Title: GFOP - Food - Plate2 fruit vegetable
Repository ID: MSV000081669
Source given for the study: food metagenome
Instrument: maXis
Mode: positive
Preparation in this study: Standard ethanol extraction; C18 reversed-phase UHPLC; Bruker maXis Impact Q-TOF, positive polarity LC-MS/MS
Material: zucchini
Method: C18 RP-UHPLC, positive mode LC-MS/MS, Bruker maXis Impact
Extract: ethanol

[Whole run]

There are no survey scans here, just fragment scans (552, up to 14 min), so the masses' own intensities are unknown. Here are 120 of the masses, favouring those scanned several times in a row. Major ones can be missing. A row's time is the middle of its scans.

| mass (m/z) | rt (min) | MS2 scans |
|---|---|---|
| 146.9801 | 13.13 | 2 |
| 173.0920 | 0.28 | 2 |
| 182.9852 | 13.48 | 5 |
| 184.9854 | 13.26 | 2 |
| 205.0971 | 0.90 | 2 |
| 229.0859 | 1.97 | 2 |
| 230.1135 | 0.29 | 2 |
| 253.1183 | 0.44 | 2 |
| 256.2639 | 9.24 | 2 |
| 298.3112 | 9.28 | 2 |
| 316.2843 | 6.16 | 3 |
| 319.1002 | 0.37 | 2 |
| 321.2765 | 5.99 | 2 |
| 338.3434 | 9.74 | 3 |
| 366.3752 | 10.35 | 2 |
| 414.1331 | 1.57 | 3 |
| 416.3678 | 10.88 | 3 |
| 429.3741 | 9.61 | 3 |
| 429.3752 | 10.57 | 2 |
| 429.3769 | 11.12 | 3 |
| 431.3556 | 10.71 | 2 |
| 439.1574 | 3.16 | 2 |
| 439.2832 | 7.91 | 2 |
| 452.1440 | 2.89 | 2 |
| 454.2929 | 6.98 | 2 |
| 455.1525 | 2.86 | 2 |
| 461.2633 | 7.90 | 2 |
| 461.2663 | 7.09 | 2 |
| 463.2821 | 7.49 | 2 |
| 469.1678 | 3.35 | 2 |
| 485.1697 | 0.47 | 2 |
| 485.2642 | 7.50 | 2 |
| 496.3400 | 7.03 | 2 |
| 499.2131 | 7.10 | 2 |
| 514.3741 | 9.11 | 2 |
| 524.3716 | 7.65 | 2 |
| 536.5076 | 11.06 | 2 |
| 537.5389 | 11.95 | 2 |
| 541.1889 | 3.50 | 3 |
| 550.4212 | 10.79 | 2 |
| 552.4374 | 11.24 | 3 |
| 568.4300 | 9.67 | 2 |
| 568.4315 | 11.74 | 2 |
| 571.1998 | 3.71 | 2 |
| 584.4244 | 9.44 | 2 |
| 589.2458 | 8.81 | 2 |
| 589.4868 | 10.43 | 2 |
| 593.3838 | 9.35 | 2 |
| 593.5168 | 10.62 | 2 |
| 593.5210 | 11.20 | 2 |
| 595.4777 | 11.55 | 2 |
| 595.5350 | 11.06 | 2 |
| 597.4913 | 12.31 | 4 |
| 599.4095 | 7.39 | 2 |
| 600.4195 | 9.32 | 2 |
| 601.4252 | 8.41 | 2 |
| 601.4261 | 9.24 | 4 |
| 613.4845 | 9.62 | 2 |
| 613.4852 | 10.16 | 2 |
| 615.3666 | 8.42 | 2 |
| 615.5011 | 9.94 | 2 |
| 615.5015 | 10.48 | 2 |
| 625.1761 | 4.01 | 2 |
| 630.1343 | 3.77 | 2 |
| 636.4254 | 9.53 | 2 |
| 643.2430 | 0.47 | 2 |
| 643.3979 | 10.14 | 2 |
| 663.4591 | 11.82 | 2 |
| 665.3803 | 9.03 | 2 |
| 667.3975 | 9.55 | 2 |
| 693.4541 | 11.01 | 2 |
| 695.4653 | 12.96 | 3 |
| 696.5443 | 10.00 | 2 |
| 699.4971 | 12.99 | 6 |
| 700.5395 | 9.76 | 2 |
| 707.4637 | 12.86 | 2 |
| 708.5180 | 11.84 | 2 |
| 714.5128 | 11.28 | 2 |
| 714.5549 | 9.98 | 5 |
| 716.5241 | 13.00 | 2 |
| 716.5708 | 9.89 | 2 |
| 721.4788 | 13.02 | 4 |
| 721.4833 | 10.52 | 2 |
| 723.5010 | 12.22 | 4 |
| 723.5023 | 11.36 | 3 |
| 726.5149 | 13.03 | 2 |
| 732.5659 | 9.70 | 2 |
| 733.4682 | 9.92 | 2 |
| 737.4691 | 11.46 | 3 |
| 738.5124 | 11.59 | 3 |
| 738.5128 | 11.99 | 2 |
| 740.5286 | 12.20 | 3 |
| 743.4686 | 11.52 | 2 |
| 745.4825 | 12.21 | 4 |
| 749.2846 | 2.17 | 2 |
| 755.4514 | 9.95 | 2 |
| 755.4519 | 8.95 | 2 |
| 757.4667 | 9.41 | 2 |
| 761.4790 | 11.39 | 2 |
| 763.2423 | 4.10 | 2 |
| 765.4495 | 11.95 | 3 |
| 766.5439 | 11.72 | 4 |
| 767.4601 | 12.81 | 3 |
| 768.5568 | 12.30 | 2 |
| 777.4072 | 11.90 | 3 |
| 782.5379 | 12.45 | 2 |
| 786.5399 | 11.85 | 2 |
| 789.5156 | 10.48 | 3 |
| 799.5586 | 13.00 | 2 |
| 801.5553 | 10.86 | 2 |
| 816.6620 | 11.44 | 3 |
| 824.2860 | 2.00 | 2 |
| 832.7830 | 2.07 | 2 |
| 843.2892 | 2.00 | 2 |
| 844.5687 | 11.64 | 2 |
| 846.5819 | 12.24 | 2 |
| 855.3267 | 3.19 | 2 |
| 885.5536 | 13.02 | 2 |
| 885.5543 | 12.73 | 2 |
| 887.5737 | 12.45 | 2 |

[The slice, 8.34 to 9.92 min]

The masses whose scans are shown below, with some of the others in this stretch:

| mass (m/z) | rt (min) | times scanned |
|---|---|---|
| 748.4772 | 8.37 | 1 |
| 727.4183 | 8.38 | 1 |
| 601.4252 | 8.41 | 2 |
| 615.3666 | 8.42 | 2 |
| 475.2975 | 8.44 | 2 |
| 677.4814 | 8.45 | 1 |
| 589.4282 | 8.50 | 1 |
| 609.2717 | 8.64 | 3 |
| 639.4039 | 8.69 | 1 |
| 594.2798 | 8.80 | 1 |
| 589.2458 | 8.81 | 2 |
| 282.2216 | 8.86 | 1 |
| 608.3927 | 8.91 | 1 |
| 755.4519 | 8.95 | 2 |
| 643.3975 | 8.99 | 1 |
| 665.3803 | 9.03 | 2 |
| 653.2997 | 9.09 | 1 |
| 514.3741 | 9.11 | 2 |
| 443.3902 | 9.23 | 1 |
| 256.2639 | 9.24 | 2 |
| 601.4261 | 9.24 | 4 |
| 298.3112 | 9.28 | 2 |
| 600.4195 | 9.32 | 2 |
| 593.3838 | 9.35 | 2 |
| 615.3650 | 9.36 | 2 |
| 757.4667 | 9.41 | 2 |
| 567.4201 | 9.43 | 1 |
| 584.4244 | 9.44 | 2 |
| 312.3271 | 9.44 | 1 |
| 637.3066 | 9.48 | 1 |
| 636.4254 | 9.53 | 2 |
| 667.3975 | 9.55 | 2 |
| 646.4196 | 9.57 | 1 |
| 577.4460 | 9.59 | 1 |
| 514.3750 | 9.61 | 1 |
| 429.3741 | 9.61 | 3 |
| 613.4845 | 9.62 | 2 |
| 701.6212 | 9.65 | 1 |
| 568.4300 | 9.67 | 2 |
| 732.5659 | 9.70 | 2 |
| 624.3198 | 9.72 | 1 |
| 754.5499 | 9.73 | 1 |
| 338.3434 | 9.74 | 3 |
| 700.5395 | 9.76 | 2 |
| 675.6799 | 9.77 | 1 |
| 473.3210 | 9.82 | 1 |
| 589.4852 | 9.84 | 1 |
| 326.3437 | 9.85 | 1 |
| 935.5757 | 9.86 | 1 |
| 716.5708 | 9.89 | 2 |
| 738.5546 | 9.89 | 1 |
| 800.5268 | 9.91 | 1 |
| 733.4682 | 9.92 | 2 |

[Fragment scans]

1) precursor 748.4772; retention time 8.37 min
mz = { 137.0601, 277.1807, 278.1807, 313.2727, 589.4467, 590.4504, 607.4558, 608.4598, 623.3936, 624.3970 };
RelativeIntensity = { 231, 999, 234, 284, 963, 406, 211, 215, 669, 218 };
Tentative composition C38H71NO11P+. Confidence 0.59.
Annotated peaks: 137.0601: C8H9O2+; 277.1807: C17H25O3+; 313.2727: C19H37O3+; 589.4467: C36H61O6+; 607.4558: C36H63O7+; 608.4598: C36H65O5P+•; 623.3936: C31H60O10P+

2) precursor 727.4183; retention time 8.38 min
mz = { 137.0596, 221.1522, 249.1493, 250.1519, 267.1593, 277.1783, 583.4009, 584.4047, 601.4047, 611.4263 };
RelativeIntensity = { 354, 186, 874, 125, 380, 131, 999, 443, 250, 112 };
No annotation.

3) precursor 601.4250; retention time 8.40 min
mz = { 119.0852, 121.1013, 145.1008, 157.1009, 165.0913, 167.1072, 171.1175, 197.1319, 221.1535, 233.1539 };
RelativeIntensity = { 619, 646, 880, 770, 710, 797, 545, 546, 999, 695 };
Composition C40H57O4+; not identified further. Confidence 1.00.
Annotated peaks: 119.0852: C9H11+; 121.1013: C9H13+; 145.1008: C11H13+; 157.1009: C12H13+; 165.0913: C10H13O2+; 167.1072: C10H15O2+; 171.1175: C13H15+; 197.1319: C15H17+; 221.1535: C14H21O2+; 233.1539: C15H21O2+

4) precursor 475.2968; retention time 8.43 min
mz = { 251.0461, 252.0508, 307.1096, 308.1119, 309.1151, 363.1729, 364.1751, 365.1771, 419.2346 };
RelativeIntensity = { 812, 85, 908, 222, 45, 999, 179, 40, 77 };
C28H44O4P+; most likely C28H43O4P as [M+H]+. No structure assigned. Confidence 0.90.
Annotated peaks: 251.0461: C12H12O4P+; 307.1096: C16H20O4P+; 363.1729: C20H28O4P+; 419.2346: C24H36O4P+ (C4H8 lost)

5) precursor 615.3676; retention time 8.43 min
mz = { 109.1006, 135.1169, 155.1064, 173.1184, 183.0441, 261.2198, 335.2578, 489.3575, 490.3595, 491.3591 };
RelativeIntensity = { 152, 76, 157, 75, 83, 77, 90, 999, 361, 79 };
By mass alone: 173.1184 C9H17O3+, 135.1169 C10H15+, 109.1006 C8H13+.

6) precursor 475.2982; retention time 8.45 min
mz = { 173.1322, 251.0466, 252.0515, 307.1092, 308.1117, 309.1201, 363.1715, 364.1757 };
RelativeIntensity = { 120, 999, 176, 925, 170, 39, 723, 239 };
C28H44O4P+; most likely C28H43O4P as [M+H]+. No structure assigned. Confidence 0.90.
Annotated peaks: 173.1322: C13H17+; 251.0466: C12H12O4P+; 307.1092: C16H20O4P+; 363.1715: C20H28O4P+

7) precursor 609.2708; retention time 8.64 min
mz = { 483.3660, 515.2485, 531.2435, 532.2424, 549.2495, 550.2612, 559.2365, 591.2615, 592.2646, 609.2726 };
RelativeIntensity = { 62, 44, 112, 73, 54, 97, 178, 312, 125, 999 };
Tentative composition C35H37N4O6+. Confidence 0.55. Class: Tetrapyrroles and derivatives.
Annotated peaks: 532.2424: C30H34N3O6+ (C5H3N lost); 549.2495: C33H33N4O4+ (C2H4O2 lost); 559.2365: C34H31N4O4+; 591.2615: C35H35N4O5+ (H2O lost); 609.2726: precursor

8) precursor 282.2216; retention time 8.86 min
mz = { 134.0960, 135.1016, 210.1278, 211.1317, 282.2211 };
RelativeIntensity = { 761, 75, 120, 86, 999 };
[M+H]+ of C20H27N; best candidate, uncertain: N-phenyl-4-(2,4,4-trimethylpentan-2-yl)aniline, CC(C)(C)CC(C)(C)c1ccc(Nc2ccccc2)cc1. Confidence 0.58.
Annotated peaks: 134.0960: C9H12N+; 210.1278: C15H16N+ (C5H12 lost); 282.2211: precursor
Ranked candidates for C20H27N [M+H]+: N-phenyl-4-(2,4,4-trimethylpentan-2-yl)aniline, CC(C)(C)CC(C)(C)c1ccc(Nc2ccccc2)cc1: 58%; DBDPA, CC(C)(C)c1ccc(Nc2ccc(C(C)(C)C)cc2)cc1: 10%; 4-(2-methylheptan-2-yl)-N-phenylaniline, CCCCCC(C)(C)c1ccc(Nc2ccccc2)cc1: 6%; other: 26%

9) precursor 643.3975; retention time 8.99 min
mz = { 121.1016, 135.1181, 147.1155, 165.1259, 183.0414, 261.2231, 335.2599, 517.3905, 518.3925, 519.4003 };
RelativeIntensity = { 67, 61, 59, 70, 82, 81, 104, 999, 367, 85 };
By mass alone: 121.1016 C9H13+.

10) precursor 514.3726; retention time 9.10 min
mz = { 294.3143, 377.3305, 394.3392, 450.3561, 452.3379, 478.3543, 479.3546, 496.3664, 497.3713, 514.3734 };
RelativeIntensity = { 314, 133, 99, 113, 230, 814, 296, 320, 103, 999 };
Tentative formulas, best first: C28H52NO7+, score 0.22. Neutral losses: CH2O2 + H2O to 450.3561.

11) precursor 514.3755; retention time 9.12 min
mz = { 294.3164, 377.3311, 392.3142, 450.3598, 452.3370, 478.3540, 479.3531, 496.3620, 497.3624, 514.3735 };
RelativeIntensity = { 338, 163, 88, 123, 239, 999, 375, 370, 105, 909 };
Neutral losses: 2 H2O to 478.3540, CH2O2 + H2O to 450.3598.

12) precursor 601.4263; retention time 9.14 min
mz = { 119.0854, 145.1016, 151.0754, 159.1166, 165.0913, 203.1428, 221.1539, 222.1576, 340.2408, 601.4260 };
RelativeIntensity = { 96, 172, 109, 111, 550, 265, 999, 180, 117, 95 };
Tentative composition C40H57O4+. Confidence 0.79.
Annotated peaks: 119.0854: C9H11+; 145.1016: C11H13+; 151.0754: C9H11O2+; 159.1166: C12H15+; 165.0913: C10H13O2+; 203.1428: C14H19O+; 221.1539: C14H21O2+; 340.2408: C23H32O2+•; 601.4260: precursor

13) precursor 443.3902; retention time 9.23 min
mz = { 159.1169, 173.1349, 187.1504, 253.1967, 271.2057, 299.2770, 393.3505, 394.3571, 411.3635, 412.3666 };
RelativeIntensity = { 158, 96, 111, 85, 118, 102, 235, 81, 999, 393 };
Neutral losses: CH4O to 411.3635. By mass alone: 159.1169 C12H15+.

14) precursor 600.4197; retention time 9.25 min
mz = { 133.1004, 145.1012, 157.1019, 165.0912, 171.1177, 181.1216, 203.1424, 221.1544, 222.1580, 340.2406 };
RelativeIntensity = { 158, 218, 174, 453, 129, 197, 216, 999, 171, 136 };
By mass alone: 171.1177 C13H15+, 157.1019 C12H13+, 145.1012 C11H13+, 133.1004 C10H13+.

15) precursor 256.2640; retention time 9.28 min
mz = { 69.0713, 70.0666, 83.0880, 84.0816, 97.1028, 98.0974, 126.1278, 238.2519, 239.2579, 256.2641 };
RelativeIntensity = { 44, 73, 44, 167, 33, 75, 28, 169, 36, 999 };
C16H34NO+; most likely C16H33NO as [M+H]+. No structure assigned. Confidence 0.98.
Annotated peaks: 84.0816: C5H10N+; 98.0974: C6H12N+; 126.1278: C8H16N+; 238.2519: C16H32N+ (H2O lost); 256.2641: precursor

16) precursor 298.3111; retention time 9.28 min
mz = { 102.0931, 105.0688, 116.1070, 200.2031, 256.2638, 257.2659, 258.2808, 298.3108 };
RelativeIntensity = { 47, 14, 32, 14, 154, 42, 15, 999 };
C19H40NO+; most likely C19H39NO as [M+H]+. No structure assigned. Confidence 0.98.
Annotated peaks: 116.1070: C6H14NO+; 256.2638: C16H34NO+ (C3H6 lost); 258.2808: C16H36NO+ (C3H4 lost); 298.3108: precursor
Ranked candidates for C19H39NO [M+H]+: Hexadecanoic acid propylamide, CCCCCCCCCCCCCCCC(=O)NCCC: 15%; Palmitoylisopropylamide, CCCCCCCCCCCCCCCC(=O)NC(C)C: 9%; other: 76%

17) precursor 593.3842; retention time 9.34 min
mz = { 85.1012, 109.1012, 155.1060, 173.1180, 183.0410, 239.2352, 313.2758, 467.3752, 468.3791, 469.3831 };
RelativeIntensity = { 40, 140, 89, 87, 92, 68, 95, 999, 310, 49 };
C30H58O9P+; most likely C30H57O9P as [M+H]+. No structure assigned. Confidence 0.82.
Annotated peaks: 85.1012: C6H13+; 109.1012: C8H13+; 155.1060: C9H15O2+; 173.1180: C9H17O3+; 183.0410: C5H12O5P+; 313.2758: C19H37O3+; 467.3752: C28H51O5+
Ranked candidates for C30H57O9P [M+H]+: CCCCCCCCCCCCCCCC(=O)OCC(COP(=O)(O)OCC)OC(=O)CCCCCCCC=O (in silico): 20%; other: 80%

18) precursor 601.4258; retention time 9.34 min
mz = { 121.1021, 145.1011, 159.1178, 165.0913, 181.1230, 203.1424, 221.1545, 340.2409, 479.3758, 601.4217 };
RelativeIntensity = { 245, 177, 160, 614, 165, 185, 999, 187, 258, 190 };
Tentative composition C40H57O4+. Confidence 0.84. Class: Prenol lipids.
Annotated peaks: 121.1021: C9H13+; 145.1011: C11H13+; 159.1178: C12H15+; 165.0913: C10H13O2+; 181.1230: C11H17O2+; 203.1424: C14H19O+; 221.1545: C14H21O2+; 340.2409: C23H32O2+•; 601.4217: precursor

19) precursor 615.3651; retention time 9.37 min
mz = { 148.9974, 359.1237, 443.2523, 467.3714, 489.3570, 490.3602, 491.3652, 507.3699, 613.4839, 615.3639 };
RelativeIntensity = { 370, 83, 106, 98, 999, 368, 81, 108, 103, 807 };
Comes out with scan 17, and together they fit one molecule, C30H57O9P, as [M+H]+ there and [M+Na]+ here. The ion is then C30H57NaO9P+.
Annotated peaks: 148.9974: C2H7NaO4P+; 359.1237: C14H25NaO7P+; 443.2523: C21H41NaO6P+; 489.3570: C28H50NaO5+; 507.3699: C30H51O6+; 615.3639: precursor
Ranked candidates for C30H57O9P [M+Na]+: CCCCCCCCCCCCCCCC(=O)OCC(COP(=O)(O)OCC)OC(=O)CCCCCCCC=O (in silico): 20%; other: 80%

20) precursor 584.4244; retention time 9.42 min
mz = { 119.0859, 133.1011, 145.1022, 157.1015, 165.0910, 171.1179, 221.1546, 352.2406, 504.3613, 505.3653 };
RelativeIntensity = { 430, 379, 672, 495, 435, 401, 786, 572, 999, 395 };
By mass alone: 171.1179 C13H15+, 157.1015 C12H13+, 145.1022 C11H13+, 133.1011 C10H13+, 119.0859 C9H11+.

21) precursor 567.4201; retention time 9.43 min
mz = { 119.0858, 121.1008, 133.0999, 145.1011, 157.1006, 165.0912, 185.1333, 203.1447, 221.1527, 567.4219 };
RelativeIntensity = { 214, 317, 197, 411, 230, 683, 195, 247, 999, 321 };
Composition C40H55O2+; not identified further. Confidence 0.93.
Annotated peaks: 119.0858: C9H11+; 121.1008: C9H13+; 145.1011: C11H13+; 157.1006: C12H13+; 165.0912: C10H13O2+; 185.1333: C14H17+; 221.1527: C14H21O2+; 567.4219: precursor
Ranked candidates for C40H54O2 [M+H]+: CC(C=CC=C(C)C=CC1=C(C)CC(O)CC1(C)C)=CC=CC=C(C)C=CC=C(C)C=CC1C(C)=CC(=O)CC1(C)C: 13%; other: 87%

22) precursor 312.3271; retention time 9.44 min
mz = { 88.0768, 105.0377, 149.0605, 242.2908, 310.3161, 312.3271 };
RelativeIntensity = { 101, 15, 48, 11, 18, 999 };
C20H42NO+; most likely C20H41NO as [M+H]+. No structure assigned. This scan alone may not settle the call. Confidence 0.92.
Annotated peaks: 88.0768: C4H10NO+; 312.3271: precursor
Ranked candidates for C20H41NO [M+H]+: N-hexadecylbutanamide, CCCCCCCCCCCCCCCCNC(=O)CCC: 14%; N-hexadecyl-2-methylpropanamide, CCCCCCCCCCCCCCCCNC(=O)C(C)C: 5%; 4-hexadecylmorpholine, CCCCCCCCCCCCCCCCN1CCOCC1: 4%; other: 77%

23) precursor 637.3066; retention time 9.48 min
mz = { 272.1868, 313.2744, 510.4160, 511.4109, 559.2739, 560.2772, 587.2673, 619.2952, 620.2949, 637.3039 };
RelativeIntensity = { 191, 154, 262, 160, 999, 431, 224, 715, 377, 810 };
C37H41N4O6+; most likely C37H40N4O6 as [M+H]+. No structure assigned. Confidence 0.97.
Annotated peaks: 272.1868: C14H26NO4+; 559.2739: C35H35N4O3+ (C2H6O3 lost); 587.2673: C36H35N4O4+; 619.2952: C37H39N4O5+ (H2O lost); 637.3039: precursor

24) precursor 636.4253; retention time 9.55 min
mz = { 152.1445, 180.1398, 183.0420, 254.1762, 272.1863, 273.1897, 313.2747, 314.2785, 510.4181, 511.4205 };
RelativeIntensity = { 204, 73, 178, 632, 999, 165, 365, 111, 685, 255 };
C32H63NO9P+; most likely C32H62NO9P as [M+H]+. No structure assigned. Confidence 0.97.
Annotated peaks: 152.1445: C10H18N+; 183.0420: C5H12O5P+; 254.1762: C14H24NO3+; 272.1863: C14H26NO4+; 313.2747: C19H37O3+; 510.4181: C30H56NO5+

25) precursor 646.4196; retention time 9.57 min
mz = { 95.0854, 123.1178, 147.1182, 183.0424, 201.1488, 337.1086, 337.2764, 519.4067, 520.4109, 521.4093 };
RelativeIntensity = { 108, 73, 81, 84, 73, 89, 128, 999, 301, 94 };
By mass alone: 123.1178 C9H15+, 95.0854 C7H11+.

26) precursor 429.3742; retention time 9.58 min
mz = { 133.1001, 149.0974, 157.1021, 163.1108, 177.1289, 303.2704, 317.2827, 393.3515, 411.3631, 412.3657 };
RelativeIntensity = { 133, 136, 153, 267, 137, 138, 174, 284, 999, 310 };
Composition C29H49O2+; not identified further. Confidence 0.97. Class: Steroids and steroid derivatives. This scan alone may not settle the call.
Annotated peaks: 157.1021: C12H13+; 303.2704: C21H35O+; 317.2827: C22H37O+; 393.3515: C29H45+ (2 H2O lost); 411.3631: C29H47O+ (H2O lost)
Ranked candidates for C29H48O2 [M+H]+: 6alpha-hydroxystigmast-4-en-3-one, CCC(CCC(C)C1CCC2C3CC(O)C4=CC(=O)CCC4(C)C3CCC12C)C(C)C: 12%; CCC(CCC(C)C1CCC2C3C(=O)C=C4CC(O)CCC4(C)C3CCC12C)C(C)C: 7%; other: 81%

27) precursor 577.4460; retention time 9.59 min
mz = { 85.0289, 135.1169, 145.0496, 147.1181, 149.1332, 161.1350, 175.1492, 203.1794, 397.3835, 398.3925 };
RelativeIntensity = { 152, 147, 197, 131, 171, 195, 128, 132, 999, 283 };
[M+H]+ of C35H60O6; probably Daucosterol, CCC(CCC(C)C1CCC2C3CC=C4CC(OC5OC(CO)C(O)C(O)C5O)CCC4(C)C3CCC12C)C(C)C or a near isomer. Confidence 0.77.
Annotated peaks: 85.0289: C4H5O2+; 135.1169: C10H15+; 145.0496: C6H9O4+; 149.1332: C11H17+; 175.1492: C13H19+; 203.1794: C15H23+; 397.3835: C29H49+; 398.3925: C29H50+•

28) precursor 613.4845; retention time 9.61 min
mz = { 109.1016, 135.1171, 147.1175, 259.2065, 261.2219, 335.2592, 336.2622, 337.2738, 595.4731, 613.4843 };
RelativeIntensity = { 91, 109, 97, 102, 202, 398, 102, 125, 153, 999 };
Composition C39H65O5+; not identified further. Confidence 1.00.
Annotated peaks: 109.1016: C8H13+; 135.1171: C10H15+; 147.1175: C11H15+; 259.2065: C18H27O+; 261.2219: C18H29O+; 335.2592: C21H35O3+; 337.2738: C21H37O3+; 595.4731: C39H63O4+ (H2O lost); 613.4843: precursor

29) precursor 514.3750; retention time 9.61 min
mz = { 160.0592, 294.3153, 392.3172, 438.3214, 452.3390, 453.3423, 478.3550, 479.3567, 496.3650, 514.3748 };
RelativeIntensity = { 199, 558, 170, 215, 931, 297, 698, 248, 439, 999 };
Neutral losses: H2O to 496.3650, 2 H2O to 478.3550.

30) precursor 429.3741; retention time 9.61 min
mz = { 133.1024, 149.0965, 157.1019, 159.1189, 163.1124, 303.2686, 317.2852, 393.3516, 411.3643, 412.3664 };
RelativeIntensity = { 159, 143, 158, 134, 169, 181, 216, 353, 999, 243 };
C29H49O2+; most likely C29H48O2 as [M+H]+. No structure assigned. Confidence 0.71.
Annotated peaks: 149.0965: C10H13O+; 157.1019: C12H13+; 163.1124: C11H15O+; 303.2686: C21H35O+; 317.2852: C22H37O+; 393.3516: C29H45+ (2 H2O lost); 411.3643: C29H47O+ (H2O lost)
Ranked candidates for C29H48O2 [M+H]+: 6alpha-hydroxystigmast-4-en-3-one, CCC(CCC(C)C1CCC2C3CC(O)C4=CC(=O)CCC4(C)C3CCC12C)C(C)C: 12%; CCC(CCC(C)C1CCC2C3C(=O)C=C4CC(O)CCC4(C)C3CCC12C)C(C)C: 8%; other: 80%

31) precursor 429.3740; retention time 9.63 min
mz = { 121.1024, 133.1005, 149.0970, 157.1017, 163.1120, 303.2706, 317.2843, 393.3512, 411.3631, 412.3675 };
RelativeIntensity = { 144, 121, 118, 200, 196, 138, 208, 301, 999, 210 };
C29H49O2+; most likely C29H48O2 as [M+H]+. No structure assigned. Confidence 0.71.
Annotated peaks: 133.1005: C10H13+; 149.0970: C10H13O+; 157.1017: C12H13+; 163.1120: C11H15O+; 317.2843: C22H37O+; 393.3512: C29H45+ (2 H2O lost); 411.3631: C29H47O+ (H2O lost)
Ranked candidates for C29H48O2 [M+H]+: 6alpha-hydroxystigmast-4-en-3-one, CCC(CCC(C)C1CCC2C3CC(O)C4=CC(=O)CCC4(C)C3CCC12C)C(C)C: 12%; CCC(CCC(C)C1CCC2C3C(=O)C=C4CC(O)CCC4(C)C3CCC12C)C(C)C: 8%; other: 80%

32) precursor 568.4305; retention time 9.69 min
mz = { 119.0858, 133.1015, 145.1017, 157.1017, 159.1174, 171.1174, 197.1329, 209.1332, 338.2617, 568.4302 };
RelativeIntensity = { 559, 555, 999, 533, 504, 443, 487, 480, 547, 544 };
By mass alone: 171.1174 C13H15+, 159.1174 C12H15+, 157.1017 C12H13+, 145.1017 C11H13+, 133.1015 C10H13+, 119.0858 C9H11+.

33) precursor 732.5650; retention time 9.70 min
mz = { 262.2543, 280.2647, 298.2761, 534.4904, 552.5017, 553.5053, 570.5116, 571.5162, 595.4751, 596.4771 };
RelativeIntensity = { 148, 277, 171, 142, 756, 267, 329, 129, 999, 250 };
Composition C40H78NO10+; not identified further. Confidence 0.99.
Annotated peaks: 262.2543: C18H32N+; 280.2647: C18H34NO+; 298.2761: C18H36NO2+; 534.4904: C34H64NO3+; 552.5017: C34H66NO4+; 570.5116: C34H68NO5+

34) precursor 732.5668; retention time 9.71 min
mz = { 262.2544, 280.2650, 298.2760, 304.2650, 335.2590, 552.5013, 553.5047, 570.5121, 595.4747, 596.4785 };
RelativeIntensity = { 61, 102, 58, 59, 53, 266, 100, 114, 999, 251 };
Composition C40H78NO10+; not identified further.

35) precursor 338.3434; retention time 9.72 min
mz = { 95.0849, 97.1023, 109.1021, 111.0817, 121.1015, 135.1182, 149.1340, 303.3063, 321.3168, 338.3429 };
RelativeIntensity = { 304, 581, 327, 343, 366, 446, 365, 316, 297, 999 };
C22H44NO+; most likely C22H43NO as [M+H]+. No structure assigned. Confidence 0.96.
Annotated peaks: 95.0849: C7H11+; 97.1023: C7H13+; 109.1021: C8H13+; 121.1015: C9H13+; 303.3063: C22H39+ (H2O + NH3 lost); 321.3168: C22H41O+ (NH3 lost); 338.3429: precursor

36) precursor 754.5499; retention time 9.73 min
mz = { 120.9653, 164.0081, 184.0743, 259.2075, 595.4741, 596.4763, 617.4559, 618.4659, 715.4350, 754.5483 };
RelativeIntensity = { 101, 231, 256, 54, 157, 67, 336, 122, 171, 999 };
No confident match or formula.

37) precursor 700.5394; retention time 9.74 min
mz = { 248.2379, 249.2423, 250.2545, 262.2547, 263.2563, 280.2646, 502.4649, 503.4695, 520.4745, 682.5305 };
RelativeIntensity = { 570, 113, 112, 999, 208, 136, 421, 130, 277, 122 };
[M+H]+ of HexCer 33:2;O3, C39H73NO9. Confidence 0.95.
Annotated peaks: 248.2379: C17H30N+; 250.2545: C17H32N+; 262.2547: C18H32N+; 280.2646: C18H34NO+; 502.4649: C33H60NO2+; 520.4745: C33H62NO3+

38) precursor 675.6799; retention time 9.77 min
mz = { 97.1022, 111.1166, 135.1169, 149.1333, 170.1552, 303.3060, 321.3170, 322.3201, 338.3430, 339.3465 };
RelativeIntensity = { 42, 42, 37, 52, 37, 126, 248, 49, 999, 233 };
Comes out with scan 35, and the two masses fit one molecule, C22H43NO, as [M+H]+ there and [2M+H]+ here. The ion is then C44H87N2O2+.
Annotated peaks: 97.1022: C7H13+; 111.1166: C8H15+; 149.1333: C11H17+; 303.3060: C22H39+; 321.3170: C22H41O+; 338.3430: C22H44NO+

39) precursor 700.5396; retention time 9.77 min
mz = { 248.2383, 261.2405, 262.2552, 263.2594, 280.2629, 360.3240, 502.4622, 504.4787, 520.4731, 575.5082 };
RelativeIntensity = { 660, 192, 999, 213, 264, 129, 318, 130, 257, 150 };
Composition C39H74NO9+; not identified further. Confidence 1.00.
Annotated peaks: 248.2383: C17H30N+; 280.2629: C18H34NO+; 502.4622: C33H60NO2+; 504.4787: C33H62NO2+; 520.4731: C33H62NO3+

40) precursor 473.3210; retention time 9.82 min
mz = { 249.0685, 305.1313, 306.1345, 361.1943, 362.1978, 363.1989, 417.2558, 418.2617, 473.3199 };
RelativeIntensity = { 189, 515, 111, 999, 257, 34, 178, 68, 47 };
C29H46O3P+; most likely C29H45O3P as [M+H]+. No structure assigned. Confidence 0.94.
Annotated peaks: 249.0685: C13H14O3P+; 305.1313: C17H22O3P+; 361.1943: C21H30O3P+; 417.2558: C25H38O3P+ (C4H8 lost); 473.3199: precursor
Ranked candidates for C29H45O3P [M+H]+: CC(C)(C)c1ccc(OP(C)(=O)Oc2ccc(C(C)(C)C)cc2C(C)(C)C)c(C(C)(C)C)c1: 25%; bis(2,4-ditert-butylphenyl) methyl phosphite, COP(Oc1ccc(C(C)(C)C)cc1C(C)(C)C)Oc1ccc(C(C)(C)C)cc1C(C)(C)C: 14%; Cc1cc(C(C)(C)C)c(OP(O)Oc2ccc(C(C)(C)C)cc2C(C)(C)C)c(C(C)(C)C)c1: 11%; other: 50%

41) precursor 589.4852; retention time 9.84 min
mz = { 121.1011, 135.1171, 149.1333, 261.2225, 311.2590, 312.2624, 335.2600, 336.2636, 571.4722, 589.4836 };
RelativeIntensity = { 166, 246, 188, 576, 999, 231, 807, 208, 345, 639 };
C37H65O5+; most likely C37H64O5 as [M+H]+. No structure assigned. Confidence 1.00. Class: Glycerolipids.
Annotated peaks: 121.1011: C9H13+; 135.1171: C10H15+; 149.1333: C11H17+; 261.2225: C18H29O+; 311.2590: C19H35O3+; 335.2600: C21H35O3+; 571.4722: C37H63O4+ (H2O lost); 589.4836: precursor

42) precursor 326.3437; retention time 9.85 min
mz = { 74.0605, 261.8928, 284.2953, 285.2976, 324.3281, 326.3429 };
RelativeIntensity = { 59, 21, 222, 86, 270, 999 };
C21H44NO+; most likely C21H43NO as [M+H]+. No structure assigned.

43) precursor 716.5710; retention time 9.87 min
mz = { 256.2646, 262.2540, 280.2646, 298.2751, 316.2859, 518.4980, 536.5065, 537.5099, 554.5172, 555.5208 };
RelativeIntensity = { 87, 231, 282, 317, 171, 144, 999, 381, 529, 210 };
C40H78NO9+; most likely C40H77NO9 as [M+H]+. No structure assigned. Confidence 0.99.
Annotated peaks: 256.2646: C16H34NO+; 262.2540: C18H32N+; 280.2646: C18H34NO+; 298.2751: C18H36NO2+; 316.2859: C18H38NO3+; 536.5065: C34H66NO3+; 554.5172: C34H68NO4+

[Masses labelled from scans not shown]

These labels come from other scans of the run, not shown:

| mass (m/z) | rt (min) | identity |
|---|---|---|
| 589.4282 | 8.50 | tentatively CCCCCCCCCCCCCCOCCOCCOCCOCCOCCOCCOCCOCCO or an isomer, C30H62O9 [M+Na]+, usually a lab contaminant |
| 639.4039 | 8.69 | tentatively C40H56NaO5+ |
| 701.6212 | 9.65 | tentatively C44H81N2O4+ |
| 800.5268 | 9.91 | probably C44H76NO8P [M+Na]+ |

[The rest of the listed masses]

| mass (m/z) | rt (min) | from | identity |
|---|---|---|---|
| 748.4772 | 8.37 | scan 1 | tentatively C38H71NO11P+ |
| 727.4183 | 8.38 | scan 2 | unlabelled |
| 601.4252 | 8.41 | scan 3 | C40H57O4+ |
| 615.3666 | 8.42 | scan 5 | unlabelled |
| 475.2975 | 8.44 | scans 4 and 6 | probably C28H43O4P [M+H]+ |
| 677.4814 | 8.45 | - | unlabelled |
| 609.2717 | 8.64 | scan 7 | tentatively C35H37N4O6+ |
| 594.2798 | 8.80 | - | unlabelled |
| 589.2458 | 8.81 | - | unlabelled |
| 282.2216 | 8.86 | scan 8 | tentatively N-phenyl-4-(2,4,4-trimethylpentan-2-yl)aniline, C20H27N [M+H]+, usually a lab contaminant |
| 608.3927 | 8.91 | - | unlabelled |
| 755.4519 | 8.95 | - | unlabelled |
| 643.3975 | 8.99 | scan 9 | unlabelled |
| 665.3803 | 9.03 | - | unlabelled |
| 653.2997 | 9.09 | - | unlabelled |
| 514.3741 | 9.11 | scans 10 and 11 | unlabelled |
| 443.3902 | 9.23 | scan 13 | unlabelled |
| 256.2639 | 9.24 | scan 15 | probably C16H33NO [M+H]+ |
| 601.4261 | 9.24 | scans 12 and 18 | tentatively C40H57O4+ |
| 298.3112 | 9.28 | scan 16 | probably C19H39NO [M+H]+ |
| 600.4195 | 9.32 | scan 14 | unlabelled |
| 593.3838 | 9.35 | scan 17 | probably C30H57O9P [M+H]+ |
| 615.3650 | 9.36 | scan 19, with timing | probably [M+Na]+ of the molecule that gives 593.3838 (C30H57O9P) |
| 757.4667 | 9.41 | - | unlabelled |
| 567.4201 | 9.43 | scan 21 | C40H55O2+ |
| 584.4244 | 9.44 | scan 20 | unlabelled |
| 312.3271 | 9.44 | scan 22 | probably C20H41NO [M+H]+ |
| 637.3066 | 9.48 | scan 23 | probably C37H40N4O6 [M+H]+ |
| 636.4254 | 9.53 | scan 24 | probably C32H62NO9P [M+H]+ |
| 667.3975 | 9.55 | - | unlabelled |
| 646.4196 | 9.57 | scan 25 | unlabelled |
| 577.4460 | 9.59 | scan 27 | likely Daucosterol or an isomer, C35H60O6 [M+H]+ |
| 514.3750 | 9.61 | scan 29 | unlabelled |
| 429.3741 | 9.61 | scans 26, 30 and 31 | probably C29H48O2 [M+H]+ |
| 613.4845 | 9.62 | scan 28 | C39H65O5+ |
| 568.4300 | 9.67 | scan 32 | unlabelled |
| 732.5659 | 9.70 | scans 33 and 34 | C40H78NO10+ |
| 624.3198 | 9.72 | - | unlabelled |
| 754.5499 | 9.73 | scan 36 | unlabelled |
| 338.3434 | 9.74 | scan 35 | probably C22H43NO [M+H]+ |
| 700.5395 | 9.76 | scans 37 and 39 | HexCer 33:2;O3, C39H73NO9 [M+H]+ |
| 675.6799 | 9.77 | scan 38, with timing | probably [2M+H]+ of the molecule that gives 338.3434 (C22H43NO) |
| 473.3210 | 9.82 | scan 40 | probably C29H45O3P [M+H]+ |
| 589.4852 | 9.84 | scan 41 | probably C37H64O5 [M+H]+ |
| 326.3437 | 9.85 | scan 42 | probably C21H43NO [M+H]+ |
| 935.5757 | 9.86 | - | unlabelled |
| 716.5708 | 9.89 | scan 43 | probably C40H77NO9 [M+H]+ |
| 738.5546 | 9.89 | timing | probably [M+Na]+ of the molecule that gives 716.5708 (C40H77NO9) |
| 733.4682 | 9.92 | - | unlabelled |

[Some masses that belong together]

- At 9.35 min, 2 masses probably come from one molecule, C30H57O9P: 593.3838 [M+H]+ and 615.3650 [M+Na]+.
- At 9.74 min, 2 masses probably come from one molecule, C22H43NO: 338.3434 [M+H]+ and 675.6799 [2M+H]+.
- At 9.89 min, 2 masses probably come from one molecule, C40H77NO9: 716.5708 [M+H]+ and 738.5546 [M+Na]+.